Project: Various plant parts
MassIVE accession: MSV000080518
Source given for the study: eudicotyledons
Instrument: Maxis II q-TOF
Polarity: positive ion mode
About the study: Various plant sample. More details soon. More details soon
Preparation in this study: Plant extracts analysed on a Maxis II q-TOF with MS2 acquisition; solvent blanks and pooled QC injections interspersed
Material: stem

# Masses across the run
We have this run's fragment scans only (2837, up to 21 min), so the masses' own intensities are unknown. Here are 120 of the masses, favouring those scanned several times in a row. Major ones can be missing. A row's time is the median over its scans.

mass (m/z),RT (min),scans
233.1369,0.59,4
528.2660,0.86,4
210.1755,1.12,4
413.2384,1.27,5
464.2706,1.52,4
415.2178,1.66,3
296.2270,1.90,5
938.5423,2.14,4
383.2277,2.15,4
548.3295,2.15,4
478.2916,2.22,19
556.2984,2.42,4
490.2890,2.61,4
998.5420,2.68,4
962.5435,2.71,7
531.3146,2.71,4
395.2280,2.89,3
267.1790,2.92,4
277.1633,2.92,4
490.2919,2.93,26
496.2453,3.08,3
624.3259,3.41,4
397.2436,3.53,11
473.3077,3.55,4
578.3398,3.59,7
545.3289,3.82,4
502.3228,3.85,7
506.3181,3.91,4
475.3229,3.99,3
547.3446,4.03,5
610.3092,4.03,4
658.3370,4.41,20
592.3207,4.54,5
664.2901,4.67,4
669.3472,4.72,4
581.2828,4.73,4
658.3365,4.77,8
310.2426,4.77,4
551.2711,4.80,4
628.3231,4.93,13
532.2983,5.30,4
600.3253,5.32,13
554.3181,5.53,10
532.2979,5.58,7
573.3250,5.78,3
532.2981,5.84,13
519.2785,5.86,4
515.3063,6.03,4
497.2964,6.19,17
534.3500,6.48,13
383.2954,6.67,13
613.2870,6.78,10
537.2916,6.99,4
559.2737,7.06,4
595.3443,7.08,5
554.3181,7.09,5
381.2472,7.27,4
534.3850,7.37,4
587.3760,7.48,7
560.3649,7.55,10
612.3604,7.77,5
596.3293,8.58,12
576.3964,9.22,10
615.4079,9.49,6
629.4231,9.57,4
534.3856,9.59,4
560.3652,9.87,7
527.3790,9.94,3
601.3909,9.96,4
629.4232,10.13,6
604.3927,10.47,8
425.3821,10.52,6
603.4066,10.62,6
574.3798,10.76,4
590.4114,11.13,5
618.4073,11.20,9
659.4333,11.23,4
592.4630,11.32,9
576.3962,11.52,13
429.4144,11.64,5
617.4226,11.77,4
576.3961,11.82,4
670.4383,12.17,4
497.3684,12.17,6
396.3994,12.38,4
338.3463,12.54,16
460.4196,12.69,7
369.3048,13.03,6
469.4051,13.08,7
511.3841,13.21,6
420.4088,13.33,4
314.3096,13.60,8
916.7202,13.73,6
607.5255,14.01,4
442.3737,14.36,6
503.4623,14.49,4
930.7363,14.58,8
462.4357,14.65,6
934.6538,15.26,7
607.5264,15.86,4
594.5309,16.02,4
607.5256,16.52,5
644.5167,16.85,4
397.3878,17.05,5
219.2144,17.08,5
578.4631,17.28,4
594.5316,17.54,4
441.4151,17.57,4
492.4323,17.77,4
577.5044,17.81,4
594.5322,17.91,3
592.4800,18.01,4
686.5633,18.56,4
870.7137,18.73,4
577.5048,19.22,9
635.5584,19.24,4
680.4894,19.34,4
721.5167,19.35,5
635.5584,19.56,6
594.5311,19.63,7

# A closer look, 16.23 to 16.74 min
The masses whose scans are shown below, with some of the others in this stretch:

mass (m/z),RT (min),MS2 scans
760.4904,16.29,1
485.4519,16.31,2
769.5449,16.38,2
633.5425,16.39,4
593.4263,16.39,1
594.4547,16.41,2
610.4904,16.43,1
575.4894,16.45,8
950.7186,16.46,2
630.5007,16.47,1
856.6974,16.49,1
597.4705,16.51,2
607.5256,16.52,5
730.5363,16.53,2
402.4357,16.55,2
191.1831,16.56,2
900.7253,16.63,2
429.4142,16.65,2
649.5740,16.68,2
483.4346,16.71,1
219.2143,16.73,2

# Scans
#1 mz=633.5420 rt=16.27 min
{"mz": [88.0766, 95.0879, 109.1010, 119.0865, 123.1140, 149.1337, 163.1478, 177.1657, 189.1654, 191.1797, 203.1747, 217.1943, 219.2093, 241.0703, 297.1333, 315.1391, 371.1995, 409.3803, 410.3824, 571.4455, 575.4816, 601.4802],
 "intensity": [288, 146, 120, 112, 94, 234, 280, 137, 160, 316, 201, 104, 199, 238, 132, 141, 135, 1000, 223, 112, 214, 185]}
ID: Fragments with one fitting formula: 149.1337 C11H17+, 88.0766 C4H10NO+.

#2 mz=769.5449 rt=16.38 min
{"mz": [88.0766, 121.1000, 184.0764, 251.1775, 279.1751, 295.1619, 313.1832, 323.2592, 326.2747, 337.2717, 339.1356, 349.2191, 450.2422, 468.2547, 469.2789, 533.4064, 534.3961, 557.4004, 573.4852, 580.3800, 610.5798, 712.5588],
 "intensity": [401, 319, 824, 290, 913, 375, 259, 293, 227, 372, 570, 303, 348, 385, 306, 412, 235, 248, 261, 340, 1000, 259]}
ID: Fragments with one fitting formula: 88.0766 C4H10NO+.

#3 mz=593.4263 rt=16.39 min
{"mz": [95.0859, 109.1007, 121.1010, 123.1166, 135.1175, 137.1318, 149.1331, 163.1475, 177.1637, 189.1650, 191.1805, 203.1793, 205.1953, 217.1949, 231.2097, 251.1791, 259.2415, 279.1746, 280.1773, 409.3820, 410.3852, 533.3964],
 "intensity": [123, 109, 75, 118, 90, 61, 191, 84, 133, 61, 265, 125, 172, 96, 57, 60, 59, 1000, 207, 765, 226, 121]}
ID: Fragments with one fitting formula: 149.1331 C11H17+, 135.1175 C10H15+, 95.0859 C7H11+.

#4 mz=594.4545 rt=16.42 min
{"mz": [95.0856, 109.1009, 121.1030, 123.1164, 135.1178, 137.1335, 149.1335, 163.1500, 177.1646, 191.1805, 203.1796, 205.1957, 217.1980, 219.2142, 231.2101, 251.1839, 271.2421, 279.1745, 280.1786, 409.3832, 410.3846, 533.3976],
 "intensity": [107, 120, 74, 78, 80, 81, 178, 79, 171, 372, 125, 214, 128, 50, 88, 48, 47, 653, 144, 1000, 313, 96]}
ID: C38H60NO4+; most likely C38H56O4 as [M+NH4]+. No structure assigned. A better scan would help confirm this. Confidence 0.89.
Peak assignments: 533.3976: C36H53O3+ loss of C2H7NO | 409.3832: C30H49+ loss of C8H11NO4 | 279.1745: C20H23O+ | 271.2421: C20H31+ | 231.2101: C17H27+ | 205.1957: C15H25+ | 203.1796: C15H23+ | 191.1805: C14H23+ | 177.1646: C13H21+ | 149.1335: C11H17+ | 137.1335: C10H17+ | 135.1178: C10H15+ | 123.1164: C9H15+ | 109.1009: C8H13+ | 95.0856: C7H11+

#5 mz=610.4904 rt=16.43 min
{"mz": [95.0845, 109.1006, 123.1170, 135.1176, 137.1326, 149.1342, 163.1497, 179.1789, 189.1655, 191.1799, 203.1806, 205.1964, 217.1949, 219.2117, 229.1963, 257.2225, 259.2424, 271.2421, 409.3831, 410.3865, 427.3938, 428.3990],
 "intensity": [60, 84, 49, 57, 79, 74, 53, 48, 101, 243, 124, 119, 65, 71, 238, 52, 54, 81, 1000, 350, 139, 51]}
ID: Fragments with one fitting formula: 163.1497 C12H19+, 135.1176 C10H15+.

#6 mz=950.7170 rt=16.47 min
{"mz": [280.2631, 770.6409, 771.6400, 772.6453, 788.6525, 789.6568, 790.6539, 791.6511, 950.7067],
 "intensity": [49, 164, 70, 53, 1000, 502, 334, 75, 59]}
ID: Ion formula probably C62H96NO6+. This ion alone may not settle the call. Confidence 0.75.
Peak assignments: 790.6539: C55H84NO2+ loss of C7H12O4 | 789.6568: C56H85O2+ loss of C6H11NO4 | 788.6525: C52H86NO4+ loss of C10H10O2 | 770.6409: C52H84NO3+ loss of C10H12O3 | 280.2631: C18H34NO+

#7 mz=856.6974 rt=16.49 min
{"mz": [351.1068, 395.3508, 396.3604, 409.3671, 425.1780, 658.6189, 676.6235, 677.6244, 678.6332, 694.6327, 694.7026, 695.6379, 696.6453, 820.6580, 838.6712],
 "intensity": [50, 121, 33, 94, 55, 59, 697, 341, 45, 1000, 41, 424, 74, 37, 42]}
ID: C49H94NO10+; most likely C49H93NO10 as [M+H]+. No structure assigned. Confidence 0.76.
Peak assignments: 838.6712: C49H92NO9+ loss of H2O | 696.6453: C43H86NO5+ loss of C6H8O5 | 694.7026: C45H92NO3+ loss of C4H2O7 | 694.6327: C43H84NO5+ loss of C6H10O5 | 678.6332: C43H84NO4+ loss of C6H10O6 | 676.6235: C43H82NO4+ loss of C6H12O6 | 658.6189: C43H80NO3+ loss of C6H14O7 | 409.3671: C26H49O3+ | 395.3508: C25H47O3+
Structure candidates for C49H93NO10 [M+H]+, most likely first: gracilarioside, CCCCCCCCCCCCCCCCCCCCCCCC(O)C(=O)NC(COC1OC(CO)C(O)C(O)C1O)C(O)C(O)CC=CCCCCC1CC1CCCC: 6% | none of these: 94%

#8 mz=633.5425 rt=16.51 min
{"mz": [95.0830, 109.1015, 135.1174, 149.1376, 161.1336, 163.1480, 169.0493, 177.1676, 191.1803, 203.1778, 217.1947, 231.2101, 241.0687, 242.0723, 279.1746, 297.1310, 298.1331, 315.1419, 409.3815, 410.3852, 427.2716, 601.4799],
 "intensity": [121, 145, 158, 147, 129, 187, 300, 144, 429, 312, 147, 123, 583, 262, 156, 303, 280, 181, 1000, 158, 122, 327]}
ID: Ion formula probably C35H73N2O7+. This ion alone may not settle the call.

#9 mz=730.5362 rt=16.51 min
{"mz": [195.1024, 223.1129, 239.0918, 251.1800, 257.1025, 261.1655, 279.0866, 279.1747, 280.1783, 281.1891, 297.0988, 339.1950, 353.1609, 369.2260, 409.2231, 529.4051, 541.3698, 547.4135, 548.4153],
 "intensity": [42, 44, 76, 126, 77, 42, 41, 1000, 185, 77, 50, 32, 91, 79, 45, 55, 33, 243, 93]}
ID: Formula candidates: C40H77NO8P+, score 0.35.

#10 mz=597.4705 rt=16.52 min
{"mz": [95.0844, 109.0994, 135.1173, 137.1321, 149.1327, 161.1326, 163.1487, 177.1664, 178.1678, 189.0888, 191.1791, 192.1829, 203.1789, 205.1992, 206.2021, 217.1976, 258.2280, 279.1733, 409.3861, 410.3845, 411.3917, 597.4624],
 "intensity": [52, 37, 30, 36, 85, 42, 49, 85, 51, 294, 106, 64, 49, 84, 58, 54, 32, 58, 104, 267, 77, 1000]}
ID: Ion formula probably C40H62NaO2+. This ion alone may not settle the call. Confidence 0.62.
Peak assignments: 597.4624: C40H62NaO2+ precursor | 409.3861: C30H49+ loss of C10H13NaO2 | 191.1791: C14H23+ | 163.1487: C12H19+ | 161.1326: C12H17+ | 149.1327: C11H17+ | 137.1321: C10H17+ | 135.1173: C10H15+

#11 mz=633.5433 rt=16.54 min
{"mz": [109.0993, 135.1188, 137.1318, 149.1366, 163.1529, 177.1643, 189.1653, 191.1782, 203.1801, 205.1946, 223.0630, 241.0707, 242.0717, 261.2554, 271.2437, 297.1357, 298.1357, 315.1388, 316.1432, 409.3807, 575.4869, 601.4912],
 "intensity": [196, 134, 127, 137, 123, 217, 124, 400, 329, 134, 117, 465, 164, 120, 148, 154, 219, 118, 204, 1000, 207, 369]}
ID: Ion formula probably C35H73N2O7+. This ion alone may not settle the call.

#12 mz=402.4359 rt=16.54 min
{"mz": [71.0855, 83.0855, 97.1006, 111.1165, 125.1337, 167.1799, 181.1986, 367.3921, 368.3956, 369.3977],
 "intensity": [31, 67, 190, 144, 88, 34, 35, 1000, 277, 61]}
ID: Fragments with one fitting formula: 125.1337 C9H17+, 111.1165 C8H15+, 97.1006 C7H13+, 83.0855 C6H11+.

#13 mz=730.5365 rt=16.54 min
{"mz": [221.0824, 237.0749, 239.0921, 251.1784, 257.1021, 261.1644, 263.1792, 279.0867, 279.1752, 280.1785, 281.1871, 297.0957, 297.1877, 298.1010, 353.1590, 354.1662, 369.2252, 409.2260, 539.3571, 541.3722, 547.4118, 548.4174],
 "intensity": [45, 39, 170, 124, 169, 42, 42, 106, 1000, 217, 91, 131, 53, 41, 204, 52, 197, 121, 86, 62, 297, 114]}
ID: Formula candidates: C40H77NO8P+, score 0.29.

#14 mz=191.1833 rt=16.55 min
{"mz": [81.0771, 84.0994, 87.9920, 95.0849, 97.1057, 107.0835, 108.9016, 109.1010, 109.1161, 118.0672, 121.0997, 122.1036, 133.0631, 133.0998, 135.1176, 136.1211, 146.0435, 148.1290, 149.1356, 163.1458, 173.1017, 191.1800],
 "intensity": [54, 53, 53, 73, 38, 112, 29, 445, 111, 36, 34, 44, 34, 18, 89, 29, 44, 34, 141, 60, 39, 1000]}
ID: Mass differences fit C3H6 to 149.1356.

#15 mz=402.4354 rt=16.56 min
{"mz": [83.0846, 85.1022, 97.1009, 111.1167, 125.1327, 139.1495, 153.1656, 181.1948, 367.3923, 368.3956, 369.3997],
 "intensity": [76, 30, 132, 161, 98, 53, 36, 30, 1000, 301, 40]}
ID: Fragments with one fitting formula: 139.1495 C10H19+, 125.1327 C9H17+, 111.1167 C8H15+, 97.1009 C7H13+, 83.0846 C6H11+.

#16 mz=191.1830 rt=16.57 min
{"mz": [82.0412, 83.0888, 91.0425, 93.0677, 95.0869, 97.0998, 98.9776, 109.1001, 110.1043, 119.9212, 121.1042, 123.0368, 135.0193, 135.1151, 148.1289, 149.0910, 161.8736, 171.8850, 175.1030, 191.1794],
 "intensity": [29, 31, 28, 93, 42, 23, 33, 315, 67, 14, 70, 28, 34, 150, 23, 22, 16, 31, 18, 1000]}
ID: Fragments with one fitting formula: 95.0869 C7H11+.

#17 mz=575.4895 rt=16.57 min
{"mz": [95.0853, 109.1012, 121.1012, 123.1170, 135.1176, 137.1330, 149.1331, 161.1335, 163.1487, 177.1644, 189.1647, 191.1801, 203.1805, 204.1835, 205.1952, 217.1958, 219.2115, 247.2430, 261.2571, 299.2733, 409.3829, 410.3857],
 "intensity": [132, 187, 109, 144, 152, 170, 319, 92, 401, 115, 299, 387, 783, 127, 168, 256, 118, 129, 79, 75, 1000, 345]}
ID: C40H63O2+; most likely C40H62O2 as [M+H]+. No structure assigned. Confidence 0.82.
Peak assignments: 409.3829: C30H49+ loss of C10H14O2 | 299.2733: C22H35+ | 261.2571: C19H33+ | 247.2430: C18H31+ | 219.2115: C16H27+ | 217.1958: C16H25+ | 205.1952: C15H25+ | 203.1805: C15H23+ | 191.1801: C14H23+ | 189.1647: C14H21+ | 177.1644: C13H21+ | 163.1487: C12H19+ | 161.1335: C12H17+ | 149.1331: C11H17+ | 137.1330: C10H17+ | 135.1176: C10H15+ | 123.1170: C9H15+ | 121.1012: C9H13+ | 109.1012: C8H13+ | 95.0853: C7H11+

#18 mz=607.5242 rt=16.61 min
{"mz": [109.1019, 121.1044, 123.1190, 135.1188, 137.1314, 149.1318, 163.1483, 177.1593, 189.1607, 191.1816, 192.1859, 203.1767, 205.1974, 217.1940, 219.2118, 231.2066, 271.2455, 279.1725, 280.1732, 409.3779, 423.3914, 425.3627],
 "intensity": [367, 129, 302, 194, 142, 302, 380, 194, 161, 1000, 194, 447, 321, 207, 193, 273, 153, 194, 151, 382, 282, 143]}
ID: Fragments with one fitting formula: 163.1483 C12H19+, 109.1019 C8H13+.

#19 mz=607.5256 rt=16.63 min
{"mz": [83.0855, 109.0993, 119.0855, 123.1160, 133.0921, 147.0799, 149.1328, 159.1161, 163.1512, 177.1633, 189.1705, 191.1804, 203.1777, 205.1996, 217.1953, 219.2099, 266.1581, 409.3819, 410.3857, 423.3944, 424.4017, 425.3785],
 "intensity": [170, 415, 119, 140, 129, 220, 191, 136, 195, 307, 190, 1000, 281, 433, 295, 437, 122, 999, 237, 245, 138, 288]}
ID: Fragments with one fitting formula: 149.1328 C11H17+, 83.0855 C6H11+.

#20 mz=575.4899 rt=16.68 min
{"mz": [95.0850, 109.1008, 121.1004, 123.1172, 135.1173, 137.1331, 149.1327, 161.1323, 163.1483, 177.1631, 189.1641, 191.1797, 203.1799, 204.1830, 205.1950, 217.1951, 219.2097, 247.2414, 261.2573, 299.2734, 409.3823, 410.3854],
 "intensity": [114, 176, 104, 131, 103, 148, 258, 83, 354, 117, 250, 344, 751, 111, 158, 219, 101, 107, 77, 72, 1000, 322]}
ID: C40H63O2+; most likely C40H62O2 as [M+H]+. No structure assigned. Confidence 0.82.
Peak assignments: 409.3823: C30H49+ loss of C10H14O2 | 299.2734: C22H35+ | 261.2573: C19H33+ | 247.2414: C18H31+ | 219.2097: C16H27+ | 217.1951: C16H25+ | 205.1950: C15H25+ | 203.1799: C15H23+ | 191.1797: C14H23+ | 189.1641: C14H21+ | 177.1631: C13H21+ | 163.1483: C12H19+ | 161.1323: C12H17+ | 149.1327: C11H17+ | 137.1331: C10H17+ | 135.1173: C10H15+ | 123.1172: C9H15+ | 121.1004: C9H13+ | 109.1008: C8H13+ | 95.0850: C7H11+

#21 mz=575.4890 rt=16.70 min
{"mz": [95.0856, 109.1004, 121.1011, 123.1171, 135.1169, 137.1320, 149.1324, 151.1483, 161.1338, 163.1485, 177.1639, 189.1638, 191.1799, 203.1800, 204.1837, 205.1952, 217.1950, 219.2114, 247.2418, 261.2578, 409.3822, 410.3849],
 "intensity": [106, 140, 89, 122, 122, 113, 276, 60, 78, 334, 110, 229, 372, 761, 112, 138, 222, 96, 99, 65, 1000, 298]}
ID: C40H63O2+; most likely C40H62O2 as [M+H]+. No structure assigned. Confidence 0.82.
Peak assignments: 409.3822: C30H49+ loss of C10H14O2 | 261.2578: C19H33+ | 247.2418: C18H31+ | 219.2114: C16H27+ | 217.1950: C16H25+ | 205.1952: C15H25+ | 203.1800: C15H23+ | 191.1799: C14H23+ | 189.1638: C14H21+ | 177.1639: C13H21+ | 163.1485: C12H19+ | 161.1338: C12H17+ | 151.1483: C11H19+ | 149.1324: C11H17+ | 137.1320: C10H17+ | 135.1169: C10H15+ | 123.1171: C9H15+ | 121.1011: C9H13+ | 109.1004: C8H13+ | 95.0856: C7H11+

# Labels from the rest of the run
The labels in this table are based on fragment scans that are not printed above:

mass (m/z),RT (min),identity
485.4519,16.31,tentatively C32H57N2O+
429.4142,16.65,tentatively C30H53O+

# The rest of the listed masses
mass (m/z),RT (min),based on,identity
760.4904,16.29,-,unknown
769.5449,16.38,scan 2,unknown
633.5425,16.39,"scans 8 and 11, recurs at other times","tentatively C35H73N2O7+ (perhaps background, or a peak's tail)"
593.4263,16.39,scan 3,unknown
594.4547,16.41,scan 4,probably C38H56O4 [M+NH4]+
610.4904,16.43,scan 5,unknown
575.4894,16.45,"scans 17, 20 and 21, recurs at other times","probably C40H62O2 [M+H]+ (perhaps background, or a peak's tail)"
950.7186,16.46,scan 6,tentatively C62H96NO6+
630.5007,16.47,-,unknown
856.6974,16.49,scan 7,probably C49H93NO10 [M+H]+
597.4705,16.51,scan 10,tentatively C40H62NaO2+
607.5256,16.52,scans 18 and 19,unknown
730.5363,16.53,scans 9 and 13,unknown
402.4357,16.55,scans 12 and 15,unknown
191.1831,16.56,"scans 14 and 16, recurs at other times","unknown (perhaps background, or a peak's tail)"
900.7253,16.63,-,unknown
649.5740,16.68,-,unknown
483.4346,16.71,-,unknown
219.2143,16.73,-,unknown